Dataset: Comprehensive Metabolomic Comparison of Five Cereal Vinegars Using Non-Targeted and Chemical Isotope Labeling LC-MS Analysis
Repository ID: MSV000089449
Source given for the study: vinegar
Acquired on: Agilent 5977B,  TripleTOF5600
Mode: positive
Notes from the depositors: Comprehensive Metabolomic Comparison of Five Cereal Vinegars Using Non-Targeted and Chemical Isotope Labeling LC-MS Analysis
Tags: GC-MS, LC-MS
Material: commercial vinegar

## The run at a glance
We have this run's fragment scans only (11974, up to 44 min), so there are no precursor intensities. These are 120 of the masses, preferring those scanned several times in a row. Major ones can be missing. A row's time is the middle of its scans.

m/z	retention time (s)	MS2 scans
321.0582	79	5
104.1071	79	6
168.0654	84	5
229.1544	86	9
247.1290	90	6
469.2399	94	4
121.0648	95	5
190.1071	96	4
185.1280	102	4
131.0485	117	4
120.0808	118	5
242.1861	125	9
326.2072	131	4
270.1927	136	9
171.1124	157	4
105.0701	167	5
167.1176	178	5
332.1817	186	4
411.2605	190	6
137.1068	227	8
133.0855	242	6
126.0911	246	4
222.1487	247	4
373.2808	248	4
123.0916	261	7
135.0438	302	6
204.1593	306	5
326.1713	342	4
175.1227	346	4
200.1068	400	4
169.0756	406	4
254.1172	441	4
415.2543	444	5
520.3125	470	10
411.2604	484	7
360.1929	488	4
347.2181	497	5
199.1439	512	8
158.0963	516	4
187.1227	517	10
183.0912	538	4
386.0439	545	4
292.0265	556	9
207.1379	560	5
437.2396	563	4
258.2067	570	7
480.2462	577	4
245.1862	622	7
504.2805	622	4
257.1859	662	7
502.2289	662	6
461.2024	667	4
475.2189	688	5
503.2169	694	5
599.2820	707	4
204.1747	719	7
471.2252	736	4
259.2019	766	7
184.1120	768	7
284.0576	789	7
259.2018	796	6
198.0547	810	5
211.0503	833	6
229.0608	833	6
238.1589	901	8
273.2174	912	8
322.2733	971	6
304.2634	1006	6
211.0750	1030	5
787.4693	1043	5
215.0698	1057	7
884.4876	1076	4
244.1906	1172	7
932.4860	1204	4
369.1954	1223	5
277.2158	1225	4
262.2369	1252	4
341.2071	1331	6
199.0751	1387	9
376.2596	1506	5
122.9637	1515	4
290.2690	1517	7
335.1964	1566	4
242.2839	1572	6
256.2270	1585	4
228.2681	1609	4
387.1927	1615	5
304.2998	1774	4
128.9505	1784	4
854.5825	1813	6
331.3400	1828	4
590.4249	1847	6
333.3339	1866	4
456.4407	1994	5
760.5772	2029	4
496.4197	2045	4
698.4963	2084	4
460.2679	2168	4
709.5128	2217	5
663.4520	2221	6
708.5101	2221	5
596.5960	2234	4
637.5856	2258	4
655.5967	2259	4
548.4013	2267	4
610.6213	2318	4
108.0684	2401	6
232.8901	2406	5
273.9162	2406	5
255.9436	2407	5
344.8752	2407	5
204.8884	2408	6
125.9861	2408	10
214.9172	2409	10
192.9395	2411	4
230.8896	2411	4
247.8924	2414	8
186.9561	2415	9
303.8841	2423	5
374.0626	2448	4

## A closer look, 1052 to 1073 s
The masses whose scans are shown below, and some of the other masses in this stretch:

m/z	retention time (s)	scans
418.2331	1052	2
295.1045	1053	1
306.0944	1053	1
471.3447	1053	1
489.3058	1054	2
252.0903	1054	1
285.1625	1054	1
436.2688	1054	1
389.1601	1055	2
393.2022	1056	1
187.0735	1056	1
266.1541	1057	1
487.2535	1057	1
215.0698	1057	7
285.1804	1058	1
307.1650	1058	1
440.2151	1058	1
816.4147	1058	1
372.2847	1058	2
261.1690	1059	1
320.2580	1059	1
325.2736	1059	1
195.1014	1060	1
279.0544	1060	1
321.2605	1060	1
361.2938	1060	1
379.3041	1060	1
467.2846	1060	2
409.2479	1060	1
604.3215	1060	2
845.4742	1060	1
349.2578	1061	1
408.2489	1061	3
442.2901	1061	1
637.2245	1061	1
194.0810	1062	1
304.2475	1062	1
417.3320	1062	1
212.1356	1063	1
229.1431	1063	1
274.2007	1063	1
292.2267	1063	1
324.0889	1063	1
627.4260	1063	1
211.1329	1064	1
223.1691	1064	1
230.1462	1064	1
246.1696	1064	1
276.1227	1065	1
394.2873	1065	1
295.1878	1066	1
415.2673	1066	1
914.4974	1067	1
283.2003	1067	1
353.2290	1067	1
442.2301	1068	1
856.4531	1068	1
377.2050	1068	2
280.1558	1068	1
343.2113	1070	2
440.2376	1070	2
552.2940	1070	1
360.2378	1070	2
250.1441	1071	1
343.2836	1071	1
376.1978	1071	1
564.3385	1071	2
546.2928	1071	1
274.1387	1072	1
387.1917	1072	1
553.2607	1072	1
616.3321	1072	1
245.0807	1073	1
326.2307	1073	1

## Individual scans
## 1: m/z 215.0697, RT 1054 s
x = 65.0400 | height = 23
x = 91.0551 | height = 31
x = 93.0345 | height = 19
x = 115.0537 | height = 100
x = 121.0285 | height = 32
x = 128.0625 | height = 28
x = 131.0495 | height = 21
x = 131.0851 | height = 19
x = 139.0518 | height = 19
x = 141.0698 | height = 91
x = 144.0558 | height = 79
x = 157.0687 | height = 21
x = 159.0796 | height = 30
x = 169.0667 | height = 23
C13H11O3+; most likely C13H10O3 as [M+H]+. No structure assigned. Estimated probability 0.97.
Assigned peaks:
- 91.0551 = C7H7+
- 93.0345 = C6H5O+
- 115.0537 = C9H7+
- 121.0285 = C7H5O2+
- 128.0625 = C10H8+•
- 131.0495 = C9H7O+
- 131.0851 = C10H11+
- 141.0698 = C11H9+
- 159.0796 = C11H11O+

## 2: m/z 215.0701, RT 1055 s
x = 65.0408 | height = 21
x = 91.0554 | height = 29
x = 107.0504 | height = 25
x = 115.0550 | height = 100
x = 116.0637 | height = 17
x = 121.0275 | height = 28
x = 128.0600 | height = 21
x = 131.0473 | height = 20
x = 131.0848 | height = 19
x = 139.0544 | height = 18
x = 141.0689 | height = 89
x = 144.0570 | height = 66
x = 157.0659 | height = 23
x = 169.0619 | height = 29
C13H11O3+; most likely C13H10O3 as [M+H]+. No structure assigned. Estimated probability 0.97.
Assigned peaks:
- 91.0554 = C7H7+
- 107.0504 = C7H7O+
- 115.0550 = C9H7+
- 121.0275 = C7H5O2+
- 131.0848 = C10H11+
- 139.0544 = C11H7+
- 144.0570 = C10H8O+•
- 157.0659 = C11H9O+

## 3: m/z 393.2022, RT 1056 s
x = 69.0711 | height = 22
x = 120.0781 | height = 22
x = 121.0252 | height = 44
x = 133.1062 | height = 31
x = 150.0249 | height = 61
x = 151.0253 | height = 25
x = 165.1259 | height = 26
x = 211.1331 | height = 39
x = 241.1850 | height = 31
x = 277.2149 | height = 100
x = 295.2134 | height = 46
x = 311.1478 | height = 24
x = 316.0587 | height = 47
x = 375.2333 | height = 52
By mass alone: 69.0711 C5H9+.

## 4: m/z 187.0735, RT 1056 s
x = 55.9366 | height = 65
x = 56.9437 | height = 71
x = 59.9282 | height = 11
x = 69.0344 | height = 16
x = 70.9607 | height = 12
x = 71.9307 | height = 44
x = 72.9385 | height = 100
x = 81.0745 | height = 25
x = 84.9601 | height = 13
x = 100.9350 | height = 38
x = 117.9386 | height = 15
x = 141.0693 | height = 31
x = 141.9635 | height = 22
Neutral losses: CH2O2 to 141.0693. By mass alone: 69.0344 C4H5O+.

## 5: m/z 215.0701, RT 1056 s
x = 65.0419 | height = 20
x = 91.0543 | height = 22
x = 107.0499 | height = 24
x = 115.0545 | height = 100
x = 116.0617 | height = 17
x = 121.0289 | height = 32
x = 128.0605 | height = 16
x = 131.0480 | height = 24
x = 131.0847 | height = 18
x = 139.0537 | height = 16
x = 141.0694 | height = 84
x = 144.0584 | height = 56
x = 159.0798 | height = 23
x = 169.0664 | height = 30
C13H11O3+; most likely C13H10O3 as [M+H]+. No structure assigned. Estimated probability 0.98.
Assigned peaks:
- 91.0543 = C7H7+
- 107.0499 = C7H7O+
- 115.0545 = C9H7+
- 116.0617 = C9H8+•
- 121.0289 = C7H5O2+
- 131.0847 = C10H11+
- 139.0537 = C11H7+
- 141.0694 = C11H9+
- 159.0798 = C11H11O+

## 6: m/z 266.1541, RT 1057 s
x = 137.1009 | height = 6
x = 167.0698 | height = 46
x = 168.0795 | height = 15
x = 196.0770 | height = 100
C18H20NO+; most likely C18H19NO as [M+H]+. No structure assigned. Estimated probability 0.87.
Assigned peaks:
- 196.0770 = C13H10NO+

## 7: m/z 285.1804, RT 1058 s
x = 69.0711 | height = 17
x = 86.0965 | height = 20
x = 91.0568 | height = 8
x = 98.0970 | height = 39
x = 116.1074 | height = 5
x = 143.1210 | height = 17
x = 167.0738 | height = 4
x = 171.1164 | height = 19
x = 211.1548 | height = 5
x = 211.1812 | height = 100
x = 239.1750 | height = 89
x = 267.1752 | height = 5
C14H25N2O4+; most likely C14H24N2O4 as [M+H]+. No structure assigned. Estimated probability 0.95. Class: Carboxylic acids and derivatives.
Assigned peaks:
- 69.0711 = C5H9+
- 86.0965 = C5H12N+
- 98.0970 = C6H12N+
- 116.1074 = C6H14NO+
- 171.1164 = C13H15+
- 211.1812 = C12H23N2O+
- 239.1750 = C13H23N2O2+

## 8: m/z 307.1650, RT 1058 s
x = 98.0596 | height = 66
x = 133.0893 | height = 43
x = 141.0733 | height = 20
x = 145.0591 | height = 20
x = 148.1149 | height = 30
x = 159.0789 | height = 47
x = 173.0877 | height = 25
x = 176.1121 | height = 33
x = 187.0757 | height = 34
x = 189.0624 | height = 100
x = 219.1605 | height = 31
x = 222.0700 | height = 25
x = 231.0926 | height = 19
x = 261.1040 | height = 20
Unassigned.

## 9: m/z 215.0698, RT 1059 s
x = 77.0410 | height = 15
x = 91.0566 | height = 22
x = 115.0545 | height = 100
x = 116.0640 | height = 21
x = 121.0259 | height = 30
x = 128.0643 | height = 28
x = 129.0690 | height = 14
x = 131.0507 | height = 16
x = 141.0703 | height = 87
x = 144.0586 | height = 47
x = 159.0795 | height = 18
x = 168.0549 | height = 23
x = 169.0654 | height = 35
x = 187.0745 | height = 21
Neutral losses: CO to 187.0745, CH2O2 to 169.0654, C2H2O3 to 141.0703, C3H2O3 to 129.0690. By mass alone: 141.0703 C11H9+, 115.0545 C9H7+.

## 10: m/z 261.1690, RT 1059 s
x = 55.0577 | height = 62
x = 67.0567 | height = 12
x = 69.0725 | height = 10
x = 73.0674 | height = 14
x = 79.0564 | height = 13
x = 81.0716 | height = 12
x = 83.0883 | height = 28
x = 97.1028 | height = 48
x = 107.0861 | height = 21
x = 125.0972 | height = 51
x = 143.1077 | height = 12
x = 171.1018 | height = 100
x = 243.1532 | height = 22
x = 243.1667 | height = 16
By mass alone: 143.1077 C8H15O2+, 125.0972 C8H13O+, 107.0861 C8H11+.

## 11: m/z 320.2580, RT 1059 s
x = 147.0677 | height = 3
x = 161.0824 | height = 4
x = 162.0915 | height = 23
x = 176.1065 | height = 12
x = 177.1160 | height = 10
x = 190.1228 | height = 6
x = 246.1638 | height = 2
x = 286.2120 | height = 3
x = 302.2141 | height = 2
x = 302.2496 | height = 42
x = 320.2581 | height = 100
C20H34NO2+; most likely C20H33NO2 as [M+H]+. No structure assigned. Estimated probability 0.96.
Assigned peaks:
- 162.0915 = C10H12NO+
- 176.1065 = C11H14NO+
- 177.1160 = C11H15NO+•
- 190.1228 = C12H16NO+
- 302.2496 = C20H32NO+
- 320.2581 = C20H34NO2+ (precursor)

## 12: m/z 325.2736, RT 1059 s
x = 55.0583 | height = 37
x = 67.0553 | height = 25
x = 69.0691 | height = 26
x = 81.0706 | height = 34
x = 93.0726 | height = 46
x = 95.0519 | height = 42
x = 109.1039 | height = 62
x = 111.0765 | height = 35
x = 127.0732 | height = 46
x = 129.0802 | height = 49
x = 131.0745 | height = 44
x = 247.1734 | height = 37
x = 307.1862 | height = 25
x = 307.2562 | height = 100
Best ion formula, uncertain: C20H37O3+. Much of the strong signal is not assigned to this ion.

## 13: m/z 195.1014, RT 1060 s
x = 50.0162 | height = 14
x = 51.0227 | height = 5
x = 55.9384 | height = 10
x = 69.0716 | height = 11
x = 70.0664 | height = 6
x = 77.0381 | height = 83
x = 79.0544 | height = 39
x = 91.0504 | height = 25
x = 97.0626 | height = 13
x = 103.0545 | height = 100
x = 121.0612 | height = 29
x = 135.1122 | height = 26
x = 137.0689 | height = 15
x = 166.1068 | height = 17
C11H15O3+; most likely C11H14O3 as [M+H]+. No structure assigned. Estimated probability 0.86.
Assigned peaks:
- 50.0162 = C4H2+•
- 51.0227 = C4H3+
- 77.0381 = C6H5+
- 79.0544 = C6H7+
- 103.0545 = C8H7+

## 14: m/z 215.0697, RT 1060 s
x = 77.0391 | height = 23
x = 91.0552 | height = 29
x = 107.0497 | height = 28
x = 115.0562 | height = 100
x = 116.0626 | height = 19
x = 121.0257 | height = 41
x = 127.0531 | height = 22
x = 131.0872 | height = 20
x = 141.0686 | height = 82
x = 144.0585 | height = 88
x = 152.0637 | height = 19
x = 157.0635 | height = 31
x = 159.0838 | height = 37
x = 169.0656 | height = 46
Neutral losses: CH2O2 to 169.0656. By mass alone: 91.0552 C7H7+, 77.0391 C6H5+. Often a marker: 91.0552 (benzyl or tropylium); isomers are possible.

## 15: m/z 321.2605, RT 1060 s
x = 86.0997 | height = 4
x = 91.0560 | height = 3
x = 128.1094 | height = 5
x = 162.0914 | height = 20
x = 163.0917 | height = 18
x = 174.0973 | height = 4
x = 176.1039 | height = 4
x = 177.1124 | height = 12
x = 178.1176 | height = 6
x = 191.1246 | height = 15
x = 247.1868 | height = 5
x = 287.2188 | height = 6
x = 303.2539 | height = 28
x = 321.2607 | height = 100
Best ion formula, uncertain: C20H34NO2+. What was isolated is the M+1 isotope of that ion.

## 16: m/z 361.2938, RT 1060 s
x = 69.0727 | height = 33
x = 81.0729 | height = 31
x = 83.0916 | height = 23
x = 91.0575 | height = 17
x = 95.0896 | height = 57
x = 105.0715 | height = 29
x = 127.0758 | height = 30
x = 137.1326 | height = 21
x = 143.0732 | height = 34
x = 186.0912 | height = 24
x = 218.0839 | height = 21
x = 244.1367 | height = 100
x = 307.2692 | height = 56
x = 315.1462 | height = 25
By mass alone: 137.1326 C10H17+.

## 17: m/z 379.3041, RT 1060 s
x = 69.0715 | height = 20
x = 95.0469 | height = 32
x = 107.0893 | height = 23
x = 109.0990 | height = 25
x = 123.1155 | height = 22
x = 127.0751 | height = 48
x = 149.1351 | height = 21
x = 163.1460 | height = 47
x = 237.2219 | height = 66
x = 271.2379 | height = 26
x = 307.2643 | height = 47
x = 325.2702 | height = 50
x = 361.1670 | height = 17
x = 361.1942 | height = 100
Unknown.

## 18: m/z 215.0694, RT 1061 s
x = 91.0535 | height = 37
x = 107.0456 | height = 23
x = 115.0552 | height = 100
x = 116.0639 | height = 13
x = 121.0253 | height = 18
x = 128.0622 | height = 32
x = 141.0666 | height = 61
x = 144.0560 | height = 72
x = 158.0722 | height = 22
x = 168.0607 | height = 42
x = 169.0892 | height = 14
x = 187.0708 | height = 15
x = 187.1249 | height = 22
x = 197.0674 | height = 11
Best ion formula, uncertain: C13H11O3+. The call may need more than this one scan.

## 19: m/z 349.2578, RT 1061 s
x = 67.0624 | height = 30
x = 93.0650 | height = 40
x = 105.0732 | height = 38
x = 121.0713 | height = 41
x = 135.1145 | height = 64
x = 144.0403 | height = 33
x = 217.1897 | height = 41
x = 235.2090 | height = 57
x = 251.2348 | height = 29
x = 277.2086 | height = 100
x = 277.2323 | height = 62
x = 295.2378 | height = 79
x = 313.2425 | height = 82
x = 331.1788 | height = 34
No confident match or formula.

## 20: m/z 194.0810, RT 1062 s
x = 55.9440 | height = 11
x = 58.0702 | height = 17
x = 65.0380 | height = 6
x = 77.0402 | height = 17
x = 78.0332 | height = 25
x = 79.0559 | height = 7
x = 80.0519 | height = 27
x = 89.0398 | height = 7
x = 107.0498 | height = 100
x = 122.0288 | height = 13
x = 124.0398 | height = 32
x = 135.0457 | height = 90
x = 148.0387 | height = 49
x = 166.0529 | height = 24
Best ion formula, uncertain: C10H12NO3+. The call may need more than this one scan. Estimated probability 0.84.
Possible structures for C10H11NO3 [M+H]+ (probability):
- 11% 4-(acetamidomethyl)benzoic acid, CC(=O)NCc1ccc(C(=O)O)cc1
- 89% other
Assigned peaks:
- 65.0380 = C5H5+
- 78.0332 = C5H4N+
- 89.0398 = C7H5+
- 107.0498 = C7H7O+
- 124.0398 = C6H6NO2+
- 148.0387 = C8H6NO2+

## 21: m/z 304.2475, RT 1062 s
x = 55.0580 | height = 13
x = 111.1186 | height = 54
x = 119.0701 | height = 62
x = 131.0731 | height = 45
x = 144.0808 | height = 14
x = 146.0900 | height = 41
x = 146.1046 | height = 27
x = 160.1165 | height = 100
By mass alone: 119.0701 C5H11O3+.

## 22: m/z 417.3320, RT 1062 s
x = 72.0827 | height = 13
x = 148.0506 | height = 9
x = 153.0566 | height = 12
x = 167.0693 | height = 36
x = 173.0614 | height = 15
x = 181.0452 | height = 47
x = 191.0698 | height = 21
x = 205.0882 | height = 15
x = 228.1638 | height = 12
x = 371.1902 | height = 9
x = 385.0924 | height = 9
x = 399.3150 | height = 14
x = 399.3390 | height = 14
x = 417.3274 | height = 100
Unassigned.

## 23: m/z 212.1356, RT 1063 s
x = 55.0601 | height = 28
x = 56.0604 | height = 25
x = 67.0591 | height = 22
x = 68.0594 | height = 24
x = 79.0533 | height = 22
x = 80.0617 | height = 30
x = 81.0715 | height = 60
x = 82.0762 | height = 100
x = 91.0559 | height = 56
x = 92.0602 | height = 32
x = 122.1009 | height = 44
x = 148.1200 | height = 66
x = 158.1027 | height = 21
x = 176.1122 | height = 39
Neutral losses: CH2O2 + H2O to 148.1200.

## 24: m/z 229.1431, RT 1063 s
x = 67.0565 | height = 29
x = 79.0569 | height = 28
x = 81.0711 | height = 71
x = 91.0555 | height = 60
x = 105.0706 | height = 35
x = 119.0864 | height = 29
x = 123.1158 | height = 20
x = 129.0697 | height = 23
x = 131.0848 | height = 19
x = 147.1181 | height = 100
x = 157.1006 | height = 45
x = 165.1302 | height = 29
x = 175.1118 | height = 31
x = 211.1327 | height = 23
C12H21O4+; most likely C12H20O4 as [M+H]+. No structure assigned. Estimated probability 0.98.
Assigned peaks:
- 81.0711 = C6H9+
- 91.0555 = C7H7+
- 105.0706 = C8H9+
- 119.0864 = C9H11+
- 129.0697 = C10H9+
- 131.0848 = C10H11+
- 147.1181 = C11H15+
- 157.1006 = C12H13+
- 175.1118 = C12H15O+
- 211.1327 = C12H19O3+

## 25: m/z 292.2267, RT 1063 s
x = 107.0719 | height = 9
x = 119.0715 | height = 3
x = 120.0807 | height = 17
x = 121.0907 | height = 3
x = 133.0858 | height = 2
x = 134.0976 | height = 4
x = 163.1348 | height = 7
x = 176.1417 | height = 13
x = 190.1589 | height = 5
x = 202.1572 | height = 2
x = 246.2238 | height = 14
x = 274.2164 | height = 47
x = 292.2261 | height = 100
C18H30NO2+; most likely C18H29NO2 as [M+H]+. No structure assigned. Estimated probability 0.95.
Assigned peaks:
- 120.0807 = C8H10N+
- 134.0976 = C9H12N+
- 163.1348 = C11H17N+•
- 190.1589 = C13H20N+
- 274.2164 = C18H28NO+
- 292.2261 = C18H30NO2+ (precursor)

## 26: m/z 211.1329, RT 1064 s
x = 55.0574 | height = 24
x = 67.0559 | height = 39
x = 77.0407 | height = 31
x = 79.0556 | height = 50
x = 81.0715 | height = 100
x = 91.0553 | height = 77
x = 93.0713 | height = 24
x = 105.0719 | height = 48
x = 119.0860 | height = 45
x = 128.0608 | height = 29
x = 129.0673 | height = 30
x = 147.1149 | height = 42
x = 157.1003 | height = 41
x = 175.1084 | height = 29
Appears at about the same time as scan 24, and together they fit one molecule, C12H20O4, as [M+H]+ there and [M+H-H2O]+ here. From this scan alone: By mass alone: 119.0860 C9H11+, 91.0553 C7H7+. Often a marker: 91.0553 (benzyl or tropylium); isomers are possible.

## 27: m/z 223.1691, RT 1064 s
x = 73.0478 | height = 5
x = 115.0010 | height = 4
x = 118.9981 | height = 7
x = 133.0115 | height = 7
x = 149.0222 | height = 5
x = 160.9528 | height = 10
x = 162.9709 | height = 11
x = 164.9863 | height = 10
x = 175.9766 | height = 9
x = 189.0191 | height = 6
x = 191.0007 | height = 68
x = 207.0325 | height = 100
Best ion formula, uncertain: C14H23O2+. The call may need more than this one scan. Much of the strong signal is not assigned to this ion.

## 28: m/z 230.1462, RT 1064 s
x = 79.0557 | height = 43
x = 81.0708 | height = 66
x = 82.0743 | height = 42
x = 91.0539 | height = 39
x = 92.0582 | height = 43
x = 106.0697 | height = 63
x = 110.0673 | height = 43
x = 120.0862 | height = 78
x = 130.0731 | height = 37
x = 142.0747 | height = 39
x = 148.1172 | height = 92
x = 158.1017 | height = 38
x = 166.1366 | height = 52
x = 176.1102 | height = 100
The ion is C12H21O4+. What was isolated is the M+1 isotope of that ion.

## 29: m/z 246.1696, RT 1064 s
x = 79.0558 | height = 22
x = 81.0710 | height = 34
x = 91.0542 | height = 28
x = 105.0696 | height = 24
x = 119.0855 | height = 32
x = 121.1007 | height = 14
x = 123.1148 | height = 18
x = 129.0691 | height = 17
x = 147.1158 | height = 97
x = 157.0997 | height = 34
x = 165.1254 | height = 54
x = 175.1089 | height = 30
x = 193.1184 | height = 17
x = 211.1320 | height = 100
Comes out with scan 24, and together they fit one molecule, C12H20O4, as [M+H]+ there and [M+NH4]+ here. So this ion is probably C12H24NO4+.

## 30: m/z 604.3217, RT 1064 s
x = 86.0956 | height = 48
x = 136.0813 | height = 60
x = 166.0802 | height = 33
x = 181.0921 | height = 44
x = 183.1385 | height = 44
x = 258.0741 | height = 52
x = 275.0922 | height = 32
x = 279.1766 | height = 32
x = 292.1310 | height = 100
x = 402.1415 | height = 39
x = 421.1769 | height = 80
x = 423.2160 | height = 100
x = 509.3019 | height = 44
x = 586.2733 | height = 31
By mass alone: 86.0956 C5H12N+. Often a marker: 86.0956 (leucine or isoleucine immonium); isomers are possible.

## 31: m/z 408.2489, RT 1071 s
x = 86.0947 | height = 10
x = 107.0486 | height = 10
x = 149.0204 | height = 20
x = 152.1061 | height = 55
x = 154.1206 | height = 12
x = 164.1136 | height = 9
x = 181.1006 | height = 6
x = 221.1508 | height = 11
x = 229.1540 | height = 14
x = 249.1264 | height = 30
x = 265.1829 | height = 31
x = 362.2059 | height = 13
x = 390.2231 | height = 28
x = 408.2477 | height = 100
Ranked ion formulas (unconfirmed): C21H34N3O5+, score 0.21.

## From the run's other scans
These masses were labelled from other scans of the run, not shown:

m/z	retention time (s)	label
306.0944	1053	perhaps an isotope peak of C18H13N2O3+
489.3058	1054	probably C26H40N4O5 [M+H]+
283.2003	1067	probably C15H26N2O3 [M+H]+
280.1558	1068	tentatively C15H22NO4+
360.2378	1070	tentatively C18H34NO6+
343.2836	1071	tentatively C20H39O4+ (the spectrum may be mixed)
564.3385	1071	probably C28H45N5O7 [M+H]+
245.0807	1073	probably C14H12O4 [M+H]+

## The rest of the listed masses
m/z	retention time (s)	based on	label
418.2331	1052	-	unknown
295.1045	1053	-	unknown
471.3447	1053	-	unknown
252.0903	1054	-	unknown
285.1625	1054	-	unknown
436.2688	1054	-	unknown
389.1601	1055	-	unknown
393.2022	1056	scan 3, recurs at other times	unknown (perhaps background, or a peak's tail)
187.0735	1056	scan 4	unknown
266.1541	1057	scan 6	probably C18H19NO [M+H]+
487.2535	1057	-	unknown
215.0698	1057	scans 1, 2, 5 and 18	probably C13H10O3 [M+H]+
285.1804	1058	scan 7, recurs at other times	probably C14H24N2O4 [M+H]+ (perhaps background, or a peak's tail)
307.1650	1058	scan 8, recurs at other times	unknown (perhaps background, or a peak's tail)
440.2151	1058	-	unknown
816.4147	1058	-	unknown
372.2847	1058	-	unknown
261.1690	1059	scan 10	unknown
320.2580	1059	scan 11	probably C20H33NO2 [M+H]+
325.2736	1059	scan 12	tentatively C20H37O3+ (the spectrum may be mixed)
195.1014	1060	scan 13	probably C11H14O3 [M+H]+
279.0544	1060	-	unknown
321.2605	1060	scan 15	perhaps an isotope peak of C20H34NO2+
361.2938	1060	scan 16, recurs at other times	unknown (perhaps background, or a peak's tail)
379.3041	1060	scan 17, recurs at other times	unknown (perhaps background, or a peak's tail)
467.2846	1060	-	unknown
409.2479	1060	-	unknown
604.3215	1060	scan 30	unknown
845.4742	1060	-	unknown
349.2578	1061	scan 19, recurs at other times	unknown (perhaps background, or a peak's tail)
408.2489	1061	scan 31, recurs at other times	unknown (perhaps background, or a peak's tail)
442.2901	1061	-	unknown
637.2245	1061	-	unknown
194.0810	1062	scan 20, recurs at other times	tentatively C10H12NO3+ (perhaps background, or a peak's tail)
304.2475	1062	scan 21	unknown
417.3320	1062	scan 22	unknown
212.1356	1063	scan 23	unknown
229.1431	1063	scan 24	probably C12H20O4 [M+H]+
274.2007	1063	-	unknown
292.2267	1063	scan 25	probably C18H29NO2 [M+H]+
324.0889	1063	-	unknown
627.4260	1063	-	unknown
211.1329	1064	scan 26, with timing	probably [M+H-H2O]+ of the molecule that gives 229.1431 (C12H20O4)
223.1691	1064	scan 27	tentatively C14H23O2+ (the spectrum may be mixed)
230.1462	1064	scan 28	perhaps an isotope peak of C12H21O4+
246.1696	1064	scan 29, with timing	probably [M+NH4]+ of the molecule that gives 229.1431 (C12H20O4)
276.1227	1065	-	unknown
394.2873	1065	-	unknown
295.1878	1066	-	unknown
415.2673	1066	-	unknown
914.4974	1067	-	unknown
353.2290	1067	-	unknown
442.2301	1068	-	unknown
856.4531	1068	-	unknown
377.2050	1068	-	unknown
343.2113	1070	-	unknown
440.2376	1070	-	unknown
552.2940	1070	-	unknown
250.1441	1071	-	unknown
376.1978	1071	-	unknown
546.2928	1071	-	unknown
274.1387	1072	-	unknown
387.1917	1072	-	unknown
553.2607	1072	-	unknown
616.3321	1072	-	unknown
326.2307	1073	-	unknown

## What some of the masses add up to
- At 1063 s, 3 masses probably come from one molecule, C12H20O4: 229.1431 [M+H]+, 246.1696 [M+NH4]+ and 211.1329 [M+H-H2O]+.